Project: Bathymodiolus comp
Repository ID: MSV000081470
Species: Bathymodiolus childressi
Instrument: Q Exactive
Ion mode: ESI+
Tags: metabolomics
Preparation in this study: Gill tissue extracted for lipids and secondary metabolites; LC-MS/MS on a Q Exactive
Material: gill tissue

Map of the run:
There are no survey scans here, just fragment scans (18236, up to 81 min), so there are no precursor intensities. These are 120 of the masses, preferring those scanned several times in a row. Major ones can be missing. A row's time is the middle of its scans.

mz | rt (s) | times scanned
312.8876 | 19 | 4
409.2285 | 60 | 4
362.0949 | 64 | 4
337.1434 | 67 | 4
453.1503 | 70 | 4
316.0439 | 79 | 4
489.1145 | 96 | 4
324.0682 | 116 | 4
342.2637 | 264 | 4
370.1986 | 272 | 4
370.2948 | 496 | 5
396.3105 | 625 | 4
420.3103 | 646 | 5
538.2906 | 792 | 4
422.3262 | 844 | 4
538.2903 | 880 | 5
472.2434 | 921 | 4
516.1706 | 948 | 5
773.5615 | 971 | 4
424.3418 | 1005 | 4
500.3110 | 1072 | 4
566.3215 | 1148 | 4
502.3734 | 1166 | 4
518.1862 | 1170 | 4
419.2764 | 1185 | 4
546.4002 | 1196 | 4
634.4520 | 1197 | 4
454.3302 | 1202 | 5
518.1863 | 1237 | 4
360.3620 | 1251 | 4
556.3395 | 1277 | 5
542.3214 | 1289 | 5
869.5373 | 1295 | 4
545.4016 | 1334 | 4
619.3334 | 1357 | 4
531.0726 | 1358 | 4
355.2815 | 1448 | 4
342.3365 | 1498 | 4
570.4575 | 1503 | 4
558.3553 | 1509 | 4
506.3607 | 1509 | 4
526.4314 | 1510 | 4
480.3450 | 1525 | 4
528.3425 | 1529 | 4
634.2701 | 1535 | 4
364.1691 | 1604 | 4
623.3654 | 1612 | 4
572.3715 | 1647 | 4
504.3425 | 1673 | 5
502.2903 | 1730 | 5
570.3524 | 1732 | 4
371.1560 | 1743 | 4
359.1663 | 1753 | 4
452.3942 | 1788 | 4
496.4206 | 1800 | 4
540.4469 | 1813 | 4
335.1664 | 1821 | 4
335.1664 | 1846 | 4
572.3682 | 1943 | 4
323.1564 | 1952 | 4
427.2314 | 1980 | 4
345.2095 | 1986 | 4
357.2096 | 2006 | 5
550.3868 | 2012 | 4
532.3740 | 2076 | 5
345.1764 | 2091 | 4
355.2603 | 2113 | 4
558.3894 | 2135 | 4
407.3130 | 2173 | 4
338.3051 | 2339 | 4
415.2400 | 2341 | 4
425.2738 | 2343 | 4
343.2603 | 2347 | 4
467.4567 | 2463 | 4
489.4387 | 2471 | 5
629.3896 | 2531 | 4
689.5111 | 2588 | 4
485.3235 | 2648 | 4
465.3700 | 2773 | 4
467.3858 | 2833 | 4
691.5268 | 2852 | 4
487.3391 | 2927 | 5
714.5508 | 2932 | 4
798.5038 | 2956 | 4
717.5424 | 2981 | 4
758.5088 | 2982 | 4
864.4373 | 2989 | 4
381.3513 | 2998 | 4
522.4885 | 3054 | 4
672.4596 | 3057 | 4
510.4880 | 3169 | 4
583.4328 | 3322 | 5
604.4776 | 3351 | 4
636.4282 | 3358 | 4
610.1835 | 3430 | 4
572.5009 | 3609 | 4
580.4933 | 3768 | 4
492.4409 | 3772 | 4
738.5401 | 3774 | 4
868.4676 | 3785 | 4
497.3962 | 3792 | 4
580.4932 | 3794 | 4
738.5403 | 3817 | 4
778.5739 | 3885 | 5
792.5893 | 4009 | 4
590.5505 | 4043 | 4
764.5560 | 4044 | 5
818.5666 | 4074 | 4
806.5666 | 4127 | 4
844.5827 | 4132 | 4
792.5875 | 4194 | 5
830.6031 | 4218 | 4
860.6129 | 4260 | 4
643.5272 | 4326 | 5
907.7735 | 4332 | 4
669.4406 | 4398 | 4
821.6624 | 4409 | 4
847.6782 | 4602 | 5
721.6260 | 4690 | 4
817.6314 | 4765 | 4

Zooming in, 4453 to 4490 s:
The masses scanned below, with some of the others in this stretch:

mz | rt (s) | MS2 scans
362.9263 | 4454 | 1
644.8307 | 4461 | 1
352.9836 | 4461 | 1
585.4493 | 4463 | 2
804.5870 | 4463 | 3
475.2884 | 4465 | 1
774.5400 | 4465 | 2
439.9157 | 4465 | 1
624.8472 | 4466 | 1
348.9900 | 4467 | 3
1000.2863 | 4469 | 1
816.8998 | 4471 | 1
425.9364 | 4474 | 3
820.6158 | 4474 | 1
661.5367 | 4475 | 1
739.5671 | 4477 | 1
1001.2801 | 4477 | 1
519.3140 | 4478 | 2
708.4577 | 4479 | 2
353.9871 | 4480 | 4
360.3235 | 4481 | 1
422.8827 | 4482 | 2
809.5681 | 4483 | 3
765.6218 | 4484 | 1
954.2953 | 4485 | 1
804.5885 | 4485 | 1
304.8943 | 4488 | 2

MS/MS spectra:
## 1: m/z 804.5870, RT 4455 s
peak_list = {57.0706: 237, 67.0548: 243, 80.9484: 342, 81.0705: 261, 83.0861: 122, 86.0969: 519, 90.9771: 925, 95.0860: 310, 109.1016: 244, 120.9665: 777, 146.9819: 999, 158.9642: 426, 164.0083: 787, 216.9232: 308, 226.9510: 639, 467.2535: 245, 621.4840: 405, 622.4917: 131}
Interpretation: Tentative composition C45H84NNaO7P+. Estimated probability 0.54.
Peak formulas, by exact mass:
  467.2535 C23H41NaO6P+
  164.0083 C2H8NNaO4P+
  146.9819 C2H5NaO4P+
  109.1016 C8H13+
  95.0860 C7H11+
  86.0969 C5H12N+
  83.0861 C6H11+
  81.0705 C6H9+
  67.0548 C5H7+
  57.0706 C4H9+

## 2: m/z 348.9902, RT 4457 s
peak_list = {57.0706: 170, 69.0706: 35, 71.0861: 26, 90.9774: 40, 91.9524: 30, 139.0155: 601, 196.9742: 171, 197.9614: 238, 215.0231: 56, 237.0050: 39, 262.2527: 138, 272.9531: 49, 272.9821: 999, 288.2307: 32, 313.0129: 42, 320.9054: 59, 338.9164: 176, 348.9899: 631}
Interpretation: Tentatively Tris(1-chloro-2-propyl)phosphate, CC(CCl)OP(=O)(OC(C)CCl)OC(C)CCl (C9H18Cl3O4P, [M+Na]+). Estimated probability 0.51. Class: Organic phosphoric acids and derivatives.
Candidates for C9H18Cl3O4P [M+Na]+, with the chance of each:
  Tris(1-chloro-2-propyl)phosphate, CC(CCl)OP(=O)(OC(C)CCl)OC(C)CCl 51%
  Tris(3-chloropropyl) phosphate, O=P(OCCCCl)(OCCCCl)OCCCCl 8%
  Tris(2-chloropropyl) phosphate, CC(Cl)COP(=O)(OCC(C)Cl)OCC(C)Cl 6%
  bis(1-chloropropan-2-yl) 2-chloropropyl phosphate, CC(Cl)COP(=O)(OC(C)CCl)OC(C)CCl 4%
  not listed 31%
Peak formulas, by exact mass:
  348.9899 C9H18Cl3NaO4P+ precursor
  215.0231 C6H13ClO4P+
  57.0706 C4H9+

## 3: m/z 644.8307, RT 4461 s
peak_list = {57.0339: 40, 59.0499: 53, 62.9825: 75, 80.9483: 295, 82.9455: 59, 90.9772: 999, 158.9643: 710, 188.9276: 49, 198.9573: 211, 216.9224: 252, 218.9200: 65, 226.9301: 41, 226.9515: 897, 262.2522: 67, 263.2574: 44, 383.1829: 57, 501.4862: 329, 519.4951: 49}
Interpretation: Reads as inorganic or metal-containing ion. Estimated probability 0.80.

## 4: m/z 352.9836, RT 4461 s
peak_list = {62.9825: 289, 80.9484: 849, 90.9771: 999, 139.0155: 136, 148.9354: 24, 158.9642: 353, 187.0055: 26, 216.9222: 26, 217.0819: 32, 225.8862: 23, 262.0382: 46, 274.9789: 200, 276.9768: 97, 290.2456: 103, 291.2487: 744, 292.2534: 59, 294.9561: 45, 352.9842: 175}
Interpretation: Reads as inorganic or metal-containing ion. Estimated probability 0.80.

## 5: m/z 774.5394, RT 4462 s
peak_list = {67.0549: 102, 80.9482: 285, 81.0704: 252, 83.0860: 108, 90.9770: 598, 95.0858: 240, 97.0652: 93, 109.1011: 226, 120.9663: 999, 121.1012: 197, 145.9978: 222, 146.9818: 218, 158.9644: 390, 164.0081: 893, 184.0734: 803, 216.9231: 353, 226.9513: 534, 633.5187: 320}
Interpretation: Tentative composition C43H78NNaO7P+.

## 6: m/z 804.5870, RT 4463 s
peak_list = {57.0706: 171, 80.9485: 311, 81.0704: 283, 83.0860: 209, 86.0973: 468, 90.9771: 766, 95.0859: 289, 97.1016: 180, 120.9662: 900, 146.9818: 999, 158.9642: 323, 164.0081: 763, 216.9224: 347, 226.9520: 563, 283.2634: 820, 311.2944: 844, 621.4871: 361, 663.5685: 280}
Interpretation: Tentative composition C45H84NNaO7P+. Estimated probability 0.54.
Peak formulas, by exact mass:
  663.5685 C43H76NaO3+
  311.2944 C20H39O2+
  283.2634 C18H35O2+
  164.0081 C2H8NNaO4P+
  146.9818 C2H5NaO4P+
  97.1016 C7H13+
  95.0859 C7H11+
  86.0973 C5H12N+
  83.0860 C6H11+
  81.0704 C6H9+
  57.0706 C4H9+

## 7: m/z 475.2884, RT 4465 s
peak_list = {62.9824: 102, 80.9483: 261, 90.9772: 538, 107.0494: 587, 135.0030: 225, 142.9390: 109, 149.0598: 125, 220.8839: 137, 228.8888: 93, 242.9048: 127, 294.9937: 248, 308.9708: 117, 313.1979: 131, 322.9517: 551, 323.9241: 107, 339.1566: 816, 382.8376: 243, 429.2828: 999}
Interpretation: Fragments with one fitting formula: 107.0494 C7H7O+.

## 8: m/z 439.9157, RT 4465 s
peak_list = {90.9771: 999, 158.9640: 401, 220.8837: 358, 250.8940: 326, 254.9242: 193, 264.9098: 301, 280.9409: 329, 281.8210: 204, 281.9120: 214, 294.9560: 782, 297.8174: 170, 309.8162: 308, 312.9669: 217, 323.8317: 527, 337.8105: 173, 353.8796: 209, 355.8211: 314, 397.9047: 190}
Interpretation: Reads as inorganic or metal-containing ion. Estimated probability 0.80.

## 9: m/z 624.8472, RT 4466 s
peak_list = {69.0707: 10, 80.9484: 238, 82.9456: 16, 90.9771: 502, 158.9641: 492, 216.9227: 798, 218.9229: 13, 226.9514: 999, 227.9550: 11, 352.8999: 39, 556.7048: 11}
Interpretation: Reads as inorganic or metal-containing ion. Estimated probability 0.80.

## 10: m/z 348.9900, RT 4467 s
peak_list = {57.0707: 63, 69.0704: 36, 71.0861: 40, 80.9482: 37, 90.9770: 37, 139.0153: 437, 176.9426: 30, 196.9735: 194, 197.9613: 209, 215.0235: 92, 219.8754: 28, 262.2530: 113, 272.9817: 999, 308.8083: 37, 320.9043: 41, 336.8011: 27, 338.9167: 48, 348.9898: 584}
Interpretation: Tentatively Tris(1-chloro-2-propyl)phosphate, CC(CCl)OP(=O)(OC(C)CCl)OC(C)CCl (C9H18Cl3O4P, [M+Na]+).

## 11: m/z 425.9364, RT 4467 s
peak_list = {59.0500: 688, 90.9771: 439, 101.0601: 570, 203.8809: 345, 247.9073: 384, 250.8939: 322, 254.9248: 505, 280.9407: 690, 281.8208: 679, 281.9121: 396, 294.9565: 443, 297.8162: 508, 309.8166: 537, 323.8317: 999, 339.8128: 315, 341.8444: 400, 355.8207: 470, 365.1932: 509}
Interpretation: Reads as inorganic or metal-containing ion. Estimated probability 0.80.

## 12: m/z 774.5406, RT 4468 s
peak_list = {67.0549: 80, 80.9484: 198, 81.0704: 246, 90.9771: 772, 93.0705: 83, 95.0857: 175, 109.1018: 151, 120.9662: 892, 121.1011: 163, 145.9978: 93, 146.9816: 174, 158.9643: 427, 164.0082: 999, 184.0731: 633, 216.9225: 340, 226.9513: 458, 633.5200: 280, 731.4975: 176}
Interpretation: Tentative composition C43H78NNaO7P+.

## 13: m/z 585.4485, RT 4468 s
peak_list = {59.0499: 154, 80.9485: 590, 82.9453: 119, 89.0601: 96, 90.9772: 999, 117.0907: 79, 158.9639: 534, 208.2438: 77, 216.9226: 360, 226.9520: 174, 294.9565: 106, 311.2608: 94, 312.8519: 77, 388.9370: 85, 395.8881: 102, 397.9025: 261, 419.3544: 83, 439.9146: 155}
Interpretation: Tentative composition C35H62NaO5+. This spectrum alone may not be enough to confirm it. Much of the strong signal is not assigned to this ion.

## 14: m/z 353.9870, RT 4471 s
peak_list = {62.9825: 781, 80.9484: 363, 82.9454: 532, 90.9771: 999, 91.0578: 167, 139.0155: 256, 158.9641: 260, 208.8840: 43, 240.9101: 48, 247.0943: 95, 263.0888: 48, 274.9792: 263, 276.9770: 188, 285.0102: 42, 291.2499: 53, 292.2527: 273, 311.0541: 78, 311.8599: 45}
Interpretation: Reads as inorganic or metal-containing ion. Estimated probability 0.80.

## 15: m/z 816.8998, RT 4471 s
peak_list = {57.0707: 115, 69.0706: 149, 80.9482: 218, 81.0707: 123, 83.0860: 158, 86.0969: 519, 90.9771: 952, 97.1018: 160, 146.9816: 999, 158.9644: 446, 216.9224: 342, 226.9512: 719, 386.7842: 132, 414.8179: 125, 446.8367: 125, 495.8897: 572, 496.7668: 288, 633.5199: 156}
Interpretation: Fragments with one fitting formula: 97.1018 C7H13+, 86.0969 C5H12N+, 83.0860 C6H11+, 81.0707 C6H9+, 69.0706 C5H9+.

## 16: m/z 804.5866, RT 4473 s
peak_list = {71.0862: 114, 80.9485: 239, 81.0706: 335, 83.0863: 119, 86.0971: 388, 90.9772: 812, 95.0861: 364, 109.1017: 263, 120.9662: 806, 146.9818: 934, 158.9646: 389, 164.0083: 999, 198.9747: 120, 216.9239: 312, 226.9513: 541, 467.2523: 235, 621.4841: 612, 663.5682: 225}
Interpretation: Tentative composition C45H84NNaO7P+.

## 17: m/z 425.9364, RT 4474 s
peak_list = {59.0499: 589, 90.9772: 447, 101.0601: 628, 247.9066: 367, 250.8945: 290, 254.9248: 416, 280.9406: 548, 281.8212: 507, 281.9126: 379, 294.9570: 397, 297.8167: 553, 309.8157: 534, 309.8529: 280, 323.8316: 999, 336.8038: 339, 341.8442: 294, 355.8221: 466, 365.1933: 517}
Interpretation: Reads as inorganic or metal-containing ion. Estimated probability 0.80.

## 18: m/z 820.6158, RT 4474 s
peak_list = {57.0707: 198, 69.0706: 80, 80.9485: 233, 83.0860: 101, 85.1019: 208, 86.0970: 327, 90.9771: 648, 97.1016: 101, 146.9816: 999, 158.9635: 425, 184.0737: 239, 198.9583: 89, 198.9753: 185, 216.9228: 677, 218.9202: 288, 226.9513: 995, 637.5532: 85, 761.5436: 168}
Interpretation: A weak lead: PC O-38:3, C46H88NO7P, [M+Na]+. Much of the strong signal is not assigned to this ion.

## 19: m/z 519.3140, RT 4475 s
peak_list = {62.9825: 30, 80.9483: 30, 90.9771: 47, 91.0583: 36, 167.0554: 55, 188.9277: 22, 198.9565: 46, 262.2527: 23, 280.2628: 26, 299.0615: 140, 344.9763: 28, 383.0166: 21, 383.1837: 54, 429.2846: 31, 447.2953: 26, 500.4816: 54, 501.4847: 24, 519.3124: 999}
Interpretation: No confident match or formula.

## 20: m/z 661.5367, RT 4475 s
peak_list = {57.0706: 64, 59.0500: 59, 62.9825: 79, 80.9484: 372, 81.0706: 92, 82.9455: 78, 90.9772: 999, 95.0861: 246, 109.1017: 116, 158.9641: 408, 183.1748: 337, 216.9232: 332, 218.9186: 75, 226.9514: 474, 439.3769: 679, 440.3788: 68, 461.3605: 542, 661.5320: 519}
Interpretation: Fragments with one fitting formula: 109.1017 C8H13+, 95.0861 C7H11+, 81.0706 C6H9+.

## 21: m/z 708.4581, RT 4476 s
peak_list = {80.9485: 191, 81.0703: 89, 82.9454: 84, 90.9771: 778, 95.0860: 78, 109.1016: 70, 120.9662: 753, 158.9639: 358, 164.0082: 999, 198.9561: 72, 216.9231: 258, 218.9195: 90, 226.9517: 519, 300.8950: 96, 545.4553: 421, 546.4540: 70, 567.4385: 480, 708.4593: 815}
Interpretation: Likely formula C37H68NO8P ([M+Na]+, ion C37H68NNaO8P+).

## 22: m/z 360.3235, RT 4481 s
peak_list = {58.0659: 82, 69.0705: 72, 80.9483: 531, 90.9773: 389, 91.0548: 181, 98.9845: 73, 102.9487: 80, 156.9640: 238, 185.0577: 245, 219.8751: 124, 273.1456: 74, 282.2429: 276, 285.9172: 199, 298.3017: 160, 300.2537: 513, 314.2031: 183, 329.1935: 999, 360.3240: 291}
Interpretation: Fragments with one fitting formula: 91.0548 C7H7+, 69.0705 C5H9+. Possible markers: 91.0548 (benzyl or tropylium).

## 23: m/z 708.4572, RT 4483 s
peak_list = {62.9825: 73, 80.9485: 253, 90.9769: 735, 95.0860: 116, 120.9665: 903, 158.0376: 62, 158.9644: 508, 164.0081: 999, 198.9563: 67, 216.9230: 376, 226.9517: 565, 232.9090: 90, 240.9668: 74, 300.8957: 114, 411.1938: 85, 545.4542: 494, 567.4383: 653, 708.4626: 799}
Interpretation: Likely formula C37H68NO8P ([M+Na]+, ion C37H68NNaO8P+).

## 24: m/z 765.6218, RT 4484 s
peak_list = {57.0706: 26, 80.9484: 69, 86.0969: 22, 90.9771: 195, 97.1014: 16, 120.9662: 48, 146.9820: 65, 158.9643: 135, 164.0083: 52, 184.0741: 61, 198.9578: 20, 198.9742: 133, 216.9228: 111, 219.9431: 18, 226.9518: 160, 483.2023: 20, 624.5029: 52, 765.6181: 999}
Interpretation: Fragments with one fitting formula: 97.1014 C7H13+, 86.0969 C5H12N+, 57.0706 C4H9+.

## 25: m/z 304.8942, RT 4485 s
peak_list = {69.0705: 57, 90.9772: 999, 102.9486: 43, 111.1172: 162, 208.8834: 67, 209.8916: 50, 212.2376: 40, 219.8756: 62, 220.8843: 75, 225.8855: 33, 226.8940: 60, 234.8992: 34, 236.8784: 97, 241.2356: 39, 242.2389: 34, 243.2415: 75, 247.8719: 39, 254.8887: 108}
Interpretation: Reads as inorganic or metal-containing ion. Estimated probability 0.65.

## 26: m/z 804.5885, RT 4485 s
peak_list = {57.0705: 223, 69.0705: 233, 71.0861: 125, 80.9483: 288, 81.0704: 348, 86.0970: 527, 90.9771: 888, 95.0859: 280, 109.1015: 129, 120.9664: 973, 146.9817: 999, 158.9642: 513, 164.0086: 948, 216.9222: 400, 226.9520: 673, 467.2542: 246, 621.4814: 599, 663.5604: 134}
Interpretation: Tentative composition C45H84NNaO7P+. Estimated probability 0.54.
Peak formulas, by exact mass:
  467.2542 C23H41NaO6P+
  164.0086 C2H8NNaO4P+
  146.9817 C2H5NaO4P+
  109.1015 C8H13+
  95.0859 C7H11+
  86.0970 C5H12N+
  81.0704 C6H9+
  71.0861 C5H11+
  69.0705 C5H9+
  57.0705 C4H9+

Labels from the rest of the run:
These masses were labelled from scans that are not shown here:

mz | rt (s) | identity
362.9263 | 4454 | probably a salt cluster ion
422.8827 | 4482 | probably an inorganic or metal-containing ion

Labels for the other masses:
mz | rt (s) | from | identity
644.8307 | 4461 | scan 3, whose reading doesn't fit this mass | unknown
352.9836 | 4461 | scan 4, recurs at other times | probably an inorganic or metal-containing ion (perhaps background, or a peak's tail)
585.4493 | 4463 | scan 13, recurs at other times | tentatively C35H62NaO5+ (the spectrum may be mixed) (perhaps background, or a peak's tail)
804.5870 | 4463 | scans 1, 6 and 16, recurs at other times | tentatively C45H84NNaO7P+ (perhaps background, or a peak's tail)
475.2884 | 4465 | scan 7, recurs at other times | unknown (perhaps background, or a peak's tail)
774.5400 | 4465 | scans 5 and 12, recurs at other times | tentatively C43H78NNaO7P+ (perhaps background, or a peak's tail)
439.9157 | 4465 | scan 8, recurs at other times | probably an inorganic or metal-containing ion (perhaps background, or a peak's tail)
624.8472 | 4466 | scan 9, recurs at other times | probably an inorganic or metal-containing ion (perhaps background, or a peak's tail)
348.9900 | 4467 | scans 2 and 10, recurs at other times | tentatively Tris(1-chloro-2-propyl)phosphate, C9H18Cl3O4P [M+Na]+, usually a lab contaminant (perhaps background, or a peak's tail)
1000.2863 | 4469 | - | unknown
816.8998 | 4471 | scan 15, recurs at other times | unknown (perhaps background, or a peak's tail)
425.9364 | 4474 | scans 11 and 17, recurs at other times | probably an inorganic or metal-containing ion (perhaps background, or a peak's tail)
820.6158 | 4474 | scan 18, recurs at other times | tentatively PC O-38:3, C46H88NO7P [M+Na]+ (the spectrum may be mixed) (perhaps background, or a peak's tail)
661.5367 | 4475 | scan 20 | unknown
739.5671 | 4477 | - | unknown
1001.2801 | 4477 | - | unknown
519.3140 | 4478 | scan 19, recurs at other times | unknown (perhaps background, or a peak's tail)
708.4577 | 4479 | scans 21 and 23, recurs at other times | probably C37H68NO8P [M+Na]+ (perhaps background, or a peak's tail)
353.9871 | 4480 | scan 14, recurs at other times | probably an inorganic or metal-containing ion (perhaps background, or a peak's tail)
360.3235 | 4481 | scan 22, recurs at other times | unknown (perhaps background, or a peak's tail)
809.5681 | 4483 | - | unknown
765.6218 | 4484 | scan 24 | unknown
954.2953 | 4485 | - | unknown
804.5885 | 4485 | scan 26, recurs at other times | tentatively C45H84NNaO7P+ (perhaps background, or a peak's tail)
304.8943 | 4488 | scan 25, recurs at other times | probably an inorganic or metal-containing ion (perhaps background, or a peak's tail)